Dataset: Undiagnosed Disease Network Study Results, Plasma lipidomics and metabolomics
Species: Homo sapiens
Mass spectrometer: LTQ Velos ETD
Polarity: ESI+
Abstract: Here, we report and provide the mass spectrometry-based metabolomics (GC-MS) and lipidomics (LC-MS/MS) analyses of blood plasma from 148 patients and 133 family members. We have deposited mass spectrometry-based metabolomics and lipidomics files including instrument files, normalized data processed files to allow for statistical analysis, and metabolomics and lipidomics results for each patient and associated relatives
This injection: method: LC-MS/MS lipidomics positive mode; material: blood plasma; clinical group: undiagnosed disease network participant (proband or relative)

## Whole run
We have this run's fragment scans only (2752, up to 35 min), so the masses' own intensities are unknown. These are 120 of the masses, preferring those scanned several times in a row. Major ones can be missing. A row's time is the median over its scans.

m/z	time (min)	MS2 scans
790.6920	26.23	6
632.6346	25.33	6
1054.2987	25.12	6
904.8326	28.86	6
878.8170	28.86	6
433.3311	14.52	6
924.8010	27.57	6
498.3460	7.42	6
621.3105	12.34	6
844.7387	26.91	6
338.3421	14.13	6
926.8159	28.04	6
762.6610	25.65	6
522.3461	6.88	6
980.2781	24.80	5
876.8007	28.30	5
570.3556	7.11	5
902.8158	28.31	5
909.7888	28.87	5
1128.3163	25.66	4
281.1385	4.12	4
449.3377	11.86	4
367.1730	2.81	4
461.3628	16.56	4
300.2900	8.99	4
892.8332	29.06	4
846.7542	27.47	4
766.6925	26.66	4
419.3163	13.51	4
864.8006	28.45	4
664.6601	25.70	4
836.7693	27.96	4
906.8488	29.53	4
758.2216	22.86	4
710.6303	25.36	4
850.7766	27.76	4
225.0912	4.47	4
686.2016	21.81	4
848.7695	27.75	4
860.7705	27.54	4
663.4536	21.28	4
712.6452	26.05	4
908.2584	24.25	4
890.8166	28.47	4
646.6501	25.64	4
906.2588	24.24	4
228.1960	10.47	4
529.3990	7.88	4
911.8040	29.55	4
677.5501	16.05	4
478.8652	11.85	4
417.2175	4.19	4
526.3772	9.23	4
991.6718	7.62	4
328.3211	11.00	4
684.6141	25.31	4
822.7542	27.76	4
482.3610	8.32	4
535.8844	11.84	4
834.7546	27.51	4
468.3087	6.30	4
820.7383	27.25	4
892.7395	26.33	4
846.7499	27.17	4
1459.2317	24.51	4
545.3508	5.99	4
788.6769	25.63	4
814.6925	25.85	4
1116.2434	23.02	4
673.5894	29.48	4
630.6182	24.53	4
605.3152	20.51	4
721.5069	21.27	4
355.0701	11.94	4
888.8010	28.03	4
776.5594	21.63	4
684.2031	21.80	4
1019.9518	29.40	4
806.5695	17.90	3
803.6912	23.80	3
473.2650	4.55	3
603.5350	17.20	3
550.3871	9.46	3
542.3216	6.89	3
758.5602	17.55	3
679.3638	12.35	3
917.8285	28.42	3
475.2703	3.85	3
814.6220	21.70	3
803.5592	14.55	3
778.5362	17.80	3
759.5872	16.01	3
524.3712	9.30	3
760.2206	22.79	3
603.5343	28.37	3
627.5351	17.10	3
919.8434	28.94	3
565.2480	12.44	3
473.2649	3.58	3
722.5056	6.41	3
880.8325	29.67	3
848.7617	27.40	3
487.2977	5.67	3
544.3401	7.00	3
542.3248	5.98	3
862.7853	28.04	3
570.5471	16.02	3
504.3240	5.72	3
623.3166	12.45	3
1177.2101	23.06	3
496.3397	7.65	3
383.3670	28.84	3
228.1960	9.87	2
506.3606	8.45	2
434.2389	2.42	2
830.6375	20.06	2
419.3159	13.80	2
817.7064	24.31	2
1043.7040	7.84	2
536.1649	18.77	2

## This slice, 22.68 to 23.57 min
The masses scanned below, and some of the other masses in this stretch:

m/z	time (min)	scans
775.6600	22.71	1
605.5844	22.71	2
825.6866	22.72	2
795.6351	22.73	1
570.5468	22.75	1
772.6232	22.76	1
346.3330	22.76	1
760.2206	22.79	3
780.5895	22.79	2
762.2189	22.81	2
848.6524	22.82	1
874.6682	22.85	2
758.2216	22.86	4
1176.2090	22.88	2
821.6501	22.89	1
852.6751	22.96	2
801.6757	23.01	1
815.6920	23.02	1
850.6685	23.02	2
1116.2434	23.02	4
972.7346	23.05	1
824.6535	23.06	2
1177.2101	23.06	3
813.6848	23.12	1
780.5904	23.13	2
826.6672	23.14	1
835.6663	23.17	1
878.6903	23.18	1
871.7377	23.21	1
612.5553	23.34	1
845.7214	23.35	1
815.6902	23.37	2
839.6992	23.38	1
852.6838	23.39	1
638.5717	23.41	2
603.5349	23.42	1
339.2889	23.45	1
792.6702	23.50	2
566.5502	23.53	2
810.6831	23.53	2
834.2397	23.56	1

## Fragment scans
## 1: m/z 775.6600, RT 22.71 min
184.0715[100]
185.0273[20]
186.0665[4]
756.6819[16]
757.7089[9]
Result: Ion formula probably C44H90N2O6P+. The selected precursor is its M+2 isotope peak.

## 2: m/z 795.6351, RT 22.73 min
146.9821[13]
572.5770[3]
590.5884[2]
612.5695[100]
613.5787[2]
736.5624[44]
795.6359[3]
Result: Ion C44H89N2NaO6P+, likely [M+Na]+ of C44H89N2O6P; structure open. Estimated probability 0.78. Class: Sphingolipids.
Annotated peaks: 795.6359 C44H89N2NaO6P+ (precursor) | 736.5624 C41H80NNaO6P+ (loss of C3H9N) | 146.9821 C2H5NaO4P+

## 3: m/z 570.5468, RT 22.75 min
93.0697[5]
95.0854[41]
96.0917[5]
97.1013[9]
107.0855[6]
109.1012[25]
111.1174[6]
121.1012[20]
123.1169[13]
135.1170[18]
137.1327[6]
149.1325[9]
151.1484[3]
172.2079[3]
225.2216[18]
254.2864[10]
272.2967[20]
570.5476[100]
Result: Ion formula probably C35H72NO4+. This scan alone may not settle the call. Estimated probability 0.76.
Annotated peaks: 570.5476 C35H72NO4+ (precursor) | 225.2216 C15H29O+ | 151.1484 C11H19+ | 149.1325 C11H17+ | 137.1327 C10H17+ | 135.1170 C10H15+ | 123.1169 C9H15+ | 121.1012 C9H13+ | 111.1174 C8H15+ | 109.1012 C8H13+ | 107.0855 C8H11+ | 97.1013 C7H13+ | 95.0854 C7H11+ | 93.0697 C7H9+

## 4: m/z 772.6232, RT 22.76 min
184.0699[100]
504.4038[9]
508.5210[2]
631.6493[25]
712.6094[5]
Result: Ion formula probably C44H87NO7P+.

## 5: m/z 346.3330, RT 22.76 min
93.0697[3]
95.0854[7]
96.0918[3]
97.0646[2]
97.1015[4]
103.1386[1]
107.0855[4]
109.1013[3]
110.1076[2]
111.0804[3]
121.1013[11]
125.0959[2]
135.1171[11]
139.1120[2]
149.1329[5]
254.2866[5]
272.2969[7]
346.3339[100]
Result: Low-mass fragments fit 139.1120 C9H15O+, 135.1171 C10H15+, 121.1013 C9H13+, 111.0804 C7H11O+, 109.1013 C8H13+, 107.0855 C8H11+, 97.1015 C7H13+, 95.0854 C7H11+, 93.0697 C7H9+. Ranked ion formulas (unconfirmed): C20H44NO3+, score 0.22.

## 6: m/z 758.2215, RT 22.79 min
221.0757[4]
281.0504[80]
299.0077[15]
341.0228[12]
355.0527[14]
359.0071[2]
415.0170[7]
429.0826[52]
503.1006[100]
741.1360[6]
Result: Reads as siloxane background ion. Estimated probability 0.95.

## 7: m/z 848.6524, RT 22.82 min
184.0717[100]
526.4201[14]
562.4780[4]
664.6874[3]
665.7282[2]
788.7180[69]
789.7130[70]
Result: Ion formula probably C50H91NO7P+.

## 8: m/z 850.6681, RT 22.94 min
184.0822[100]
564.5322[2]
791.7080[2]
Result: Ion formula probably C50H93NO7P+. This scan alone may not settle the call.

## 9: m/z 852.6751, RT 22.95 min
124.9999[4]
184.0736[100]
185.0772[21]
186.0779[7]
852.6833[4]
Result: A weak lead: PC O-42:5, C50H92NO7P, [M+H]+. The selected precursor is its M+2 isotope peak. Estimated probability 0.68.

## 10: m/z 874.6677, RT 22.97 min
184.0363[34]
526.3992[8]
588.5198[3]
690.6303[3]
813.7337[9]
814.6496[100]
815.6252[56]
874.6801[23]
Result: Ion C52H93NO7P+, likely [M+H]+ of C52H92NO7P; structure open. Estimated probability 0.83. Class: Glycerophospholipids. This scan alone may not settle the call.
Annotated peaks: 814.6496 C50H89NO5P+ (loss of C2H4O2) | 184.0363 C4H11NO5P+

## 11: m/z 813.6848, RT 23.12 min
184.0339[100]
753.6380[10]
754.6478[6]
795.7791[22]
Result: Ion formula probably C47H94N2O6P+. This scan alone may not settle the call. Much of the strong signal is not assigned to this ion.

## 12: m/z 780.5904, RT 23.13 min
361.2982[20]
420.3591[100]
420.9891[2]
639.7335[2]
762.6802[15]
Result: Ion formula probably C45H83NO7P+. Estimated probability 0.68.
Annotated peaks: 420.3591 C23H51NO3P+ | 361.2982 C23H39NO2+•

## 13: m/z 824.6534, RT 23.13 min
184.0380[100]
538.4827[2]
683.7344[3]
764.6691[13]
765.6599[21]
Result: Ion formula probably C48H91NO7P+. This scan alone may not settle the call. Estimated probability 0.72.
Annotated peaks: 184.0380 C4H11NO5P+

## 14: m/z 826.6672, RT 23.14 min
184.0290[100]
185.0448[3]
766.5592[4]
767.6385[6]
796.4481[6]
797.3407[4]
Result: Ion formula probably C48H93NO7P+. This scan alone may not settle the call. Estimated probability 0.71.
Annotated peaks: 184.0290 C8H9O3P+•

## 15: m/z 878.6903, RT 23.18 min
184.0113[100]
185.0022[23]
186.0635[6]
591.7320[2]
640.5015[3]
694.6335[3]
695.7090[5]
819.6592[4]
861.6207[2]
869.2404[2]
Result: Ion formula probably C52H95NO7P+. The selected precursor is its M+2 isotope peak.

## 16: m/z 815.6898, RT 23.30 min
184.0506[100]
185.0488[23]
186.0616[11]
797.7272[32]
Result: A weak lead: SM 42:2;O2, C47H93N2O6P, [M+H]+. The selected precursor is its M+2 isotope peak. Estimated probability 0.53.

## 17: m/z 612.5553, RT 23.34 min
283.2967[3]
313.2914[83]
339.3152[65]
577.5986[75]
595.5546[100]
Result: The ion is C37H74NO5+. This scan alone may not settle the call.

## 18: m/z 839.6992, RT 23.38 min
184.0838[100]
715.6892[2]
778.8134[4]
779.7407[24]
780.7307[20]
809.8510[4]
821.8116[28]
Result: Probably SM 44:3;O2, C49H95N2O6P, as [M+H]+. This scan alone may not settle the call. Estimated probability 0.74.
Annotated peaks: 184.0838 C8H12N2O3+•

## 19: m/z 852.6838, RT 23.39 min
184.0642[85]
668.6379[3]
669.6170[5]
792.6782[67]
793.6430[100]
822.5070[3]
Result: Ion formula probably C50H95NO7P+. This scan alone may not settle the call. Estimated probability 0.72.
Annotated peaks: 792.6782 C49H93O5P+• | 669.6170 C45H81O3+

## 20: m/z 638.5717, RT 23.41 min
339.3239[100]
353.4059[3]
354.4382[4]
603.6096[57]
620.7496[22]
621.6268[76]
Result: Ion formula probably C39H76NO5+. This scan alone may not settle the call. Much of the strong signal is not assigned to this ion.

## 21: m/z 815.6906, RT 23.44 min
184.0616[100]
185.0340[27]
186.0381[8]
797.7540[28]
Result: Ion formula probably C47H94N2O6P+. The selected precursor is its M+2 isotope peak.

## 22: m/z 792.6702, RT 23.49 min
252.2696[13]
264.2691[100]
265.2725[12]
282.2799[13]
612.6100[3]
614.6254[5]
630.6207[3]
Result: Probably HexCer 42:2;O2, C48H91NO8, as [M+H-H2O]+. Estimated probability 0.81.
Annotated peaks: 614.6254 C42H80NO+ | 282.2799 C18H36NO+ | 264.2691 C18H34N+ | 252.2696 C17H34N+

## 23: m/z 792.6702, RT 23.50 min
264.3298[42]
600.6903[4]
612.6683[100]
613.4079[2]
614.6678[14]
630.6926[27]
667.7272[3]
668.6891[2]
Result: The ion is C48H90NO7+. This scan alone may not settle the call.

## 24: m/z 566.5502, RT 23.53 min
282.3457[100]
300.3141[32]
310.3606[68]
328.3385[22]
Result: The ion is C36H72NO3+. This scan alone may not settle the call. Much of the strong signal is not assigned to this ion.

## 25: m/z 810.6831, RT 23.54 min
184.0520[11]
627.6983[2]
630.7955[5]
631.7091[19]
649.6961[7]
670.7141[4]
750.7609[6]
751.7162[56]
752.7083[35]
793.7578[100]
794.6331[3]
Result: The ion is C48H92NO8+. This scan alone may not settle the call. Much of the strong signal is not assigned to this ion.

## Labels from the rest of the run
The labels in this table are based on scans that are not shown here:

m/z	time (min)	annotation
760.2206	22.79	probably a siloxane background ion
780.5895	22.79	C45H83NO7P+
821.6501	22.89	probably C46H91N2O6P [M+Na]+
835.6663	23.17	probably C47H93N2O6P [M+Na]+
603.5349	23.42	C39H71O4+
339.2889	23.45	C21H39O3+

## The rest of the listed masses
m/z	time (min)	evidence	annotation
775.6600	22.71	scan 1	perhaps an isotope peak of C44H90N2O6P+
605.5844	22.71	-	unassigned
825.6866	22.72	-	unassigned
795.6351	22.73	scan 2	probably C44H89N2O6P [M+Na]+
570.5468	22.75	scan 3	tentatively C35H72NO4+
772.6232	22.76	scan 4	tentatively C44H87NO7P+
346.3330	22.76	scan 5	unassigned
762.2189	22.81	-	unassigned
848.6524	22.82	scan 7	tentatively C50H91NO7P+
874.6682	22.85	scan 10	probably C52H92NO7P [M+H]+
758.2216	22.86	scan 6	probably a siloxane background ion
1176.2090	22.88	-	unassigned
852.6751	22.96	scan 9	perhaps an isotope peak of C50H93NO7P+
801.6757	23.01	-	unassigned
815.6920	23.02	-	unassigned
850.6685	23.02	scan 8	tentatively C50H93NO7P+
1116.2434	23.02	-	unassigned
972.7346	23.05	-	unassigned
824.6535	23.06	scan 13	tentatively C48H91NO7P+
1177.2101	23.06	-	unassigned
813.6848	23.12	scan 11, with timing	probably [M+H]+ of the molecule that gives 835.6663 (C47H93N2O6P)
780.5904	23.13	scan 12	tentatively C45H83NO7P+
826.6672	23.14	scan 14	tentatively C48H93NO7P+
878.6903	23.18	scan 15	perhaps an isotope peak of C52H95NO7P+
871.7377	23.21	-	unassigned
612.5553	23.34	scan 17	probably C37H74NO5+
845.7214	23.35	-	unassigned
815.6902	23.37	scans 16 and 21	perhaps an isotope peak of C47H94N2O6P+
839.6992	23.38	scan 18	likely SM 44:3;O2, C49H95N2O6P [M+H]+
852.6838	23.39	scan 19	tentatively C50H95NO7P+
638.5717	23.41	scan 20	tentatively C39H76NO5+ (the spectrum may be mixed)
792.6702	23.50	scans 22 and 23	likely HexCer 42:2;O2, C48H91NO8 [M+H-H2O]+
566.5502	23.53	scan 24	probably C36H72NO3+ (the spectrum may be mixed)
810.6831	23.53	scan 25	probably C48H92NO8+ (the spectrum may be mixed)
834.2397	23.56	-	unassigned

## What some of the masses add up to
- At 23.17 min, 2 masses probably come from one molecule, C47H93N2O6P: 835.6663 [M+Na]+ and 813.6848 [M+H]+.